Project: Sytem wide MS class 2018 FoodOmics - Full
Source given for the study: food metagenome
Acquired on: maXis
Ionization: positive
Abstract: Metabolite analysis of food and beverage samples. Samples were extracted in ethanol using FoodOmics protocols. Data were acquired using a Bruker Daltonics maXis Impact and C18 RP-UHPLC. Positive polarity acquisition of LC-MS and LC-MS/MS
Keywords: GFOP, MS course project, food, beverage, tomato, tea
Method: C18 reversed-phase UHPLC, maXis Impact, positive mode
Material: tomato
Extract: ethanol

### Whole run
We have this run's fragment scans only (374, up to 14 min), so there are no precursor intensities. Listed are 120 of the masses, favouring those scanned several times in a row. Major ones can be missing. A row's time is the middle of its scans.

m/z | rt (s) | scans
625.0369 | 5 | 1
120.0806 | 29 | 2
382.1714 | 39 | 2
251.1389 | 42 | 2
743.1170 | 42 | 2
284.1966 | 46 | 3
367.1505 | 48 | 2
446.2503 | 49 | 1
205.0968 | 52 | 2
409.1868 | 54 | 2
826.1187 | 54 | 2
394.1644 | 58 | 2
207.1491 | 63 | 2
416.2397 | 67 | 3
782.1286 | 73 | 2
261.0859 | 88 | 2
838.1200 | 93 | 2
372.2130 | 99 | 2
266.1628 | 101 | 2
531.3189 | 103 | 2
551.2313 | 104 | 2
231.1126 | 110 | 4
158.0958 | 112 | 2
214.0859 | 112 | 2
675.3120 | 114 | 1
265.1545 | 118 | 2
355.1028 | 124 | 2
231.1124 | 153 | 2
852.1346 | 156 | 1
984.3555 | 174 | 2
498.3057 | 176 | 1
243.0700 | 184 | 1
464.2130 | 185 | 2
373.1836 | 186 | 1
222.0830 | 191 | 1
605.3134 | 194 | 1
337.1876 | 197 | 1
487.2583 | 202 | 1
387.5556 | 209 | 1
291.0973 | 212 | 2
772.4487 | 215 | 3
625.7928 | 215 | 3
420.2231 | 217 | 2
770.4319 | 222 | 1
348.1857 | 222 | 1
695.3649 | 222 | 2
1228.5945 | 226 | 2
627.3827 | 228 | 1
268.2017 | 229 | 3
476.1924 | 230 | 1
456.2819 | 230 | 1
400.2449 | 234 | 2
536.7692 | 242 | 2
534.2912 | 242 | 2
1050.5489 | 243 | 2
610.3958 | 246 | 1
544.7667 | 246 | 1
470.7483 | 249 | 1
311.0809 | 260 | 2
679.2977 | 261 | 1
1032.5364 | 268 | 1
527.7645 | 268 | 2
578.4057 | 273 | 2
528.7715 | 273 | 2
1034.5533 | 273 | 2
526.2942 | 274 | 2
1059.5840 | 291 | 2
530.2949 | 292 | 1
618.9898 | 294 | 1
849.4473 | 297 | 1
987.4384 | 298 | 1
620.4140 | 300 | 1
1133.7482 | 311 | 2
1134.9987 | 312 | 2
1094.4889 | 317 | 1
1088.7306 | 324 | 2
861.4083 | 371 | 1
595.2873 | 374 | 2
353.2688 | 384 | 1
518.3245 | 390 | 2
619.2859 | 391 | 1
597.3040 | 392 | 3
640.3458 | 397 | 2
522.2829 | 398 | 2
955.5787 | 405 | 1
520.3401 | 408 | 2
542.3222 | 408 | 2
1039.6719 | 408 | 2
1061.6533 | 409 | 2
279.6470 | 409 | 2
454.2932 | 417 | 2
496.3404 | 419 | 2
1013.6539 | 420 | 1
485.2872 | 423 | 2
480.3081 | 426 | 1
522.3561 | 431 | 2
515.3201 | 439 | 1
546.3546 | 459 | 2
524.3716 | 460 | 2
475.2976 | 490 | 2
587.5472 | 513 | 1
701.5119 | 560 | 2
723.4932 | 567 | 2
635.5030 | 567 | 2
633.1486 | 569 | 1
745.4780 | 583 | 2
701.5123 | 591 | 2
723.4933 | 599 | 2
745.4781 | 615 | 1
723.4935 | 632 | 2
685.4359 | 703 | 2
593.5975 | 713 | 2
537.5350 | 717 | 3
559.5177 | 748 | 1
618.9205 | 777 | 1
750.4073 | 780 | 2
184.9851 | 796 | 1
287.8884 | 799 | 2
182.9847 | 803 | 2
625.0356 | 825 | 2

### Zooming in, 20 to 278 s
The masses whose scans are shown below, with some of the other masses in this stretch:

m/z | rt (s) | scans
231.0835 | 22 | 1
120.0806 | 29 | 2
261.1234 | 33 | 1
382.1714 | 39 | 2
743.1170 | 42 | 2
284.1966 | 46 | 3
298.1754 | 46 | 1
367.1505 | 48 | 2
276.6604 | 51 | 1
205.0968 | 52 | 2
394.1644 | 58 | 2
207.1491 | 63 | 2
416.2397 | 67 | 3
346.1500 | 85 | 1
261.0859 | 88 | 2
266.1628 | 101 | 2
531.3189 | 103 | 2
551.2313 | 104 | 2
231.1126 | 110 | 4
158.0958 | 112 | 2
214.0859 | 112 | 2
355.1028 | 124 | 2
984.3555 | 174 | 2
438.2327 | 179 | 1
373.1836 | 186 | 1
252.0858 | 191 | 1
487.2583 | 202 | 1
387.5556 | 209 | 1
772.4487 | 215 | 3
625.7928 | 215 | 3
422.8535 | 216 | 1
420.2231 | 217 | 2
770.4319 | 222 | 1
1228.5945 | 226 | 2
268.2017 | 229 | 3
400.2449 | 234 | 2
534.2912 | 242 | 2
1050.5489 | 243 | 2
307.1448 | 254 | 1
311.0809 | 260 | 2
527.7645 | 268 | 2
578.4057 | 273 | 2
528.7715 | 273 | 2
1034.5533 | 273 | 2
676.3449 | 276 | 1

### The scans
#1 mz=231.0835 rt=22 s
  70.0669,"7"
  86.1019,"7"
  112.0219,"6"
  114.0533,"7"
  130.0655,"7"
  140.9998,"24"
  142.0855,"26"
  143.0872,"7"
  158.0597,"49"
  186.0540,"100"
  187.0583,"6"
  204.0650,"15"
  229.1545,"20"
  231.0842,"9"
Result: Best ion formula, uncertain: C8H16NaO6+. This ion alone may not settle the call. Some main peaks are unassigned, so the spectrum may be mixed.

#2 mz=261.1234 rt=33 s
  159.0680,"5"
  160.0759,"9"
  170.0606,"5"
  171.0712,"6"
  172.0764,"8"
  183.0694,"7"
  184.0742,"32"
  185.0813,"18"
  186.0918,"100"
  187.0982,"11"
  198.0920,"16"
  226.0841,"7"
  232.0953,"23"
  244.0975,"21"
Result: Precursor loses NH3 to 244.0975, C2H5NO2 to 186.0918.

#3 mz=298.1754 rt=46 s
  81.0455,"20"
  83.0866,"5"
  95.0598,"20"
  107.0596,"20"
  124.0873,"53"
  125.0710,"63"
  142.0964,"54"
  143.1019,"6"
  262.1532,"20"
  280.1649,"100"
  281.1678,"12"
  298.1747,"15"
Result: Likely formula C14H23N3O4 ([M+H]+, ion C14H24N3O4+). Confidence 0.84.
Candidates for C14H23N3O4 [M+H]+, with the chance of each: O=C(O)CCCCCCC(=O)NC(CO)Cc1cnc[nH]1 (in silico): 0.17; something else: 0.83
Fragment ions: 81.0455 = C4H5N2+; 95.0598 = C5H7N2+; 107.0596 = C6H7N2+; 124.0873 = C6H10N3+; 125.0710 = C6H9N2O+; 142.0964 = C6H12N3O+; 280.1649 = C14H22N3O3+ loss of H2O; 298.1747 = C14H24N3O4+ precursor

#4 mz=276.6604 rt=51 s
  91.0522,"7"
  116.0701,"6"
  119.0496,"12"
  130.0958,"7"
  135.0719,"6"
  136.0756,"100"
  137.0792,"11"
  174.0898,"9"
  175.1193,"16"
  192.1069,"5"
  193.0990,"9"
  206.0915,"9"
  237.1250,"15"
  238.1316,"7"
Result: No annotation.

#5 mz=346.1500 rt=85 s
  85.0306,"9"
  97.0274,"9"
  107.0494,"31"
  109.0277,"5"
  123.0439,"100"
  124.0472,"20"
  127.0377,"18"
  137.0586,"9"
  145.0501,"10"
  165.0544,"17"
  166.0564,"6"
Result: Small ions: 123.0439 C7H7O2+, 107.0494 C7H7O+.

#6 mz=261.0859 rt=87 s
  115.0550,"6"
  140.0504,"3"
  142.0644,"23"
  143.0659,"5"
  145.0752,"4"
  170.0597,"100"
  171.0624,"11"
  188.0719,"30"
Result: [M+H]+ of C13H12N2O4; best candidate, uncertain: O=C(O)C1Cc2c([nH]c3ccccc23)C(C(=O)O)N1. Confidence 0.59.
Candidates for C13H12N2O4 [M+H]+, with the chance of each: O=C(O)C1Cc2c([nH]c3ccccc23)C(C(=O)O)N1: 0.59; something else: 0.41
Fragment ions: 115.0550 = C9H7+; 142.0644 = C10H8N+; 170.0597 = C11H8NO+ loss of C2H5NO3

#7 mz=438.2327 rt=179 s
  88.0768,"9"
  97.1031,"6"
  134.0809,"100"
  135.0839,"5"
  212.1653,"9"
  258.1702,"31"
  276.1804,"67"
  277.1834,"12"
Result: Best ion formula, uncertain: C19H36NO10+. Confidence 0.82. Likely class: Fatty Acyls.
Fragment ions: 134.0809 = C5H12NO3+; 258.1702 = C13H24NO4+; 276.1804 = C13H26NO5+

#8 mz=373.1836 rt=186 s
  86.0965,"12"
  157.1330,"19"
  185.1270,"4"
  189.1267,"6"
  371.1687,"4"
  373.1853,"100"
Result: Small ions: 157.1330 C8H17N2O+, 86.0965 C5H12N+. Candidate ion formulas, none certain: C14H25N6O6+, score 0.08.

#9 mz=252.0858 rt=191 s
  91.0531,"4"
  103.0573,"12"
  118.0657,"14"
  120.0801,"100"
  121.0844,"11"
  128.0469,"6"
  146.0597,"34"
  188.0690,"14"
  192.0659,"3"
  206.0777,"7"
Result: [M+H]+ of C12H13NO5; best candidate, uncertain: n-carboxyacetyl-d-phenylalanine, O=C(O)CC(=O)NC(Cc1ccccc1)C(=O)O. Confidence 0.52.
Candidates for C12H13NO5 [M+H]+, with the chance of each: n-carboxyacetyl-d-phenylalanine, O=C(O)CC(=O)NC(Cc1ccccc1)C(=O)O: 0.52; something else: 0.48
Fragment ions: 91.0531 = C7H7+; 118.0657 = C8H8N+; 120.0801 = C8H10N+; 146.0597 = C9H8NO+

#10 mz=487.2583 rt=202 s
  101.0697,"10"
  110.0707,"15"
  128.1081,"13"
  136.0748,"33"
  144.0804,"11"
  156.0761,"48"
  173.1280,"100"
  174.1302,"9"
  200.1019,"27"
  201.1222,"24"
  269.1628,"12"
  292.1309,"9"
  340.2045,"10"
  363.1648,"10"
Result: Small ions: 173.1280 C8H17N2O2+, 156.0761 C6H10N3O2+, 144.0804 C10H10N+, 110.0707 C5H8N3+. Candidate ion formulas, none certain: C22H39N4O6S+, score 0.11.

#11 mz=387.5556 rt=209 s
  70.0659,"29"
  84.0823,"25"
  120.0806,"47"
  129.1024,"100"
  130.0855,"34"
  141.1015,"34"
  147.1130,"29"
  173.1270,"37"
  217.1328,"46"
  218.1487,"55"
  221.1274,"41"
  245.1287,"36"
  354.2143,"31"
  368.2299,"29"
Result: Small ions: 147.1130 C6H15N2O2+, 129.1024 C6H13N2O+, 120.0806 C8H10N+.

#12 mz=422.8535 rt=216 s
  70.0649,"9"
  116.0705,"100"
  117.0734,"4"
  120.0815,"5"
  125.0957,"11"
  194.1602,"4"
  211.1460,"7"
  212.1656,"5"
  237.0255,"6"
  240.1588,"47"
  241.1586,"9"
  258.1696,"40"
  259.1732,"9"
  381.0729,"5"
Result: Small ions: 125.0957 C8H13O+, 116.0705 C5H10NO2+, 70.0649 C4H8N+.

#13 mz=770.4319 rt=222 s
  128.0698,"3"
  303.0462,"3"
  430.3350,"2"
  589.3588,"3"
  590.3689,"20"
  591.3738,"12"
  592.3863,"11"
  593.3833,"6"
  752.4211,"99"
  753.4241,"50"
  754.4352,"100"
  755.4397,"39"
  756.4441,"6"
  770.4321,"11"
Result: Precursor loses H2O to 752.4211, C6H12O6 to 590.3689.

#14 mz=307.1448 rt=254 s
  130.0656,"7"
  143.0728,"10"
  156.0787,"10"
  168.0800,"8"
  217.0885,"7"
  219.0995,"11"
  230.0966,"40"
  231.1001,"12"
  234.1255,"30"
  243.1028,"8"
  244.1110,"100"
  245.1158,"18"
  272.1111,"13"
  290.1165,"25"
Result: [M+H]+ of C19H18N2O2; best candidate, uncertain: O=C(O)C1Cc2c([nH]c3ccccc23)C(Cc2ccccc2)N1. Confidence 0.68.
Candidates for C19H18N2O2 [M+H]+, with the chance of each: O=C(O)C1Cc2c([nH]c3ccccc23)C(Cc2ccccc2)N1: 0.68; something else: 0.32
Fragment ions: 130.0656 = C9H8N+; 143.0728 = C10H9N+•; 168.0800 = C12H10N+; 230.0966 = C17H12N+ loss of C2H7NO2; 244.1110 = C18H14N+ loss of CH5NO2; 290.1165 = C19H16NO2+ loss of NH3

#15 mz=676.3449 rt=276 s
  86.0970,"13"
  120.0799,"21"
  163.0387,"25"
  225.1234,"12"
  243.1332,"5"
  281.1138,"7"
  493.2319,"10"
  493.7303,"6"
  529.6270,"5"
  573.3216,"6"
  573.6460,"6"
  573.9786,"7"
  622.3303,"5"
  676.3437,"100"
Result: Small ions: 120.0799 C8H10N+.

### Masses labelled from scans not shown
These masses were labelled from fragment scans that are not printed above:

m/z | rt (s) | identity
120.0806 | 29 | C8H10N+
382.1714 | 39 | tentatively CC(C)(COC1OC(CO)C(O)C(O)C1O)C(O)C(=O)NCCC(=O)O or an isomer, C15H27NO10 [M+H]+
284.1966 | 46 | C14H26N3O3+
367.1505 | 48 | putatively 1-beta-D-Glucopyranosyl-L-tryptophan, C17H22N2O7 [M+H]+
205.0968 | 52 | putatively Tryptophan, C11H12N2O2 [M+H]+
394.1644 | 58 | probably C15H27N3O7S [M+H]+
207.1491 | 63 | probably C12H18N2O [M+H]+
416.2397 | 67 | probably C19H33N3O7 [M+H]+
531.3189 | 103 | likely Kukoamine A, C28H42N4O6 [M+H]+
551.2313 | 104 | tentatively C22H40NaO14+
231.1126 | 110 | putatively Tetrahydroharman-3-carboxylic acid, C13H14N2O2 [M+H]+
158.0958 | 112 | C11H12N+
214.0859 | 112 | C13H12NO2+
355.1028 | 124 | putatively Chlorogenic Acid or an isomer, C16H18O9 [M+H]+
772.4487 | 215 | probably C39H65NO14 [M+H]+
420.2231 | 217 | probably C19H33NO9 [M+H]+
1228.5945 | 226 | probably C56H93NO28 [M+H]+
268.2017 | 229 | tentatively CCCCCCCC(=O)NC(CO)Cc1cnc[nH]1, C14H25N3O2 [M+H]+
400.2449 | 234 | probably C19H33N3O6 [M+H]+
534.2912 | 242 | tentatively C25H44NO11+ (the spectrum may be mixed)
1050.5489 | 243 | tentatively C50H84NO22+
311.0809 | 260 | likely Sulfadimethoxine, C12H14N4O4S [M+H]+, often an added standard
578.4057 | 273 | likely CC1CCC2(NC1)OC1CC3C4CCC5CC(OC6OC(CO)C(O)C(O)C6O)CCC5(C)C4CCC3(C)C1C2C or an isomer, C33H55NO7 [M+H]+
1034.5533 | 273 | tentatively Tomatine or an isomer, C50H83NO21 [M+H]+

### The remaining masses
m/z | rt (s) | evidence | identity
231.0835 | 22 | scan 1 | tentatively C8H16NaO6+ (the spectrum may be mixed)
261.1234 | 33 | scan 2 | unknown
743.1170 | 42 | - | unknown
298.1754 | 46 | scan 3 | probably C14H23N3O4 [M+H]+
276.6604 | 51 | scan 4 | unknown
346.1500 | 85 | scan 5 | unknown
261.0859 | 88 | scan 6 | tentatively O=C(O)C1Cc2c([nH]c3ccccc23)C(C(=O)O)N1, C13H12N2O4 [M+H]+
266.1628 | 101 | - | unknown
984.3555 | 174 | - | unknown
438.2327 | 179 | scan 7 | tentatively C19H36NO10+
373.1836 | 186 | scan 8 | unknown
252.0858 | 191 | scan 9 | tentatively n-carboxyacetyl-d-phenylalanine, C12H13NO5 [M+H]+
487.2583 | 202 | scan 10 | unknown
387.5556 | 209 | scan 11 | unknown
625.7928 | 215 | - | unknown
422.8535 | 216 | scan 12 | unknown
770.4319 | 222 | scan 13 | unknown
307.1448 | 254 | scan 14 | tentatively O=C(O)C1Cc2c([nH]c3ccccc23)C(Cc2ccccc2)N1, C19H18N2O2 [M+H]+
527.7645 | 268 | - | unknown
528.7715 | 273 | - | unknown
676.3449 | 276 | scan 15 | unknown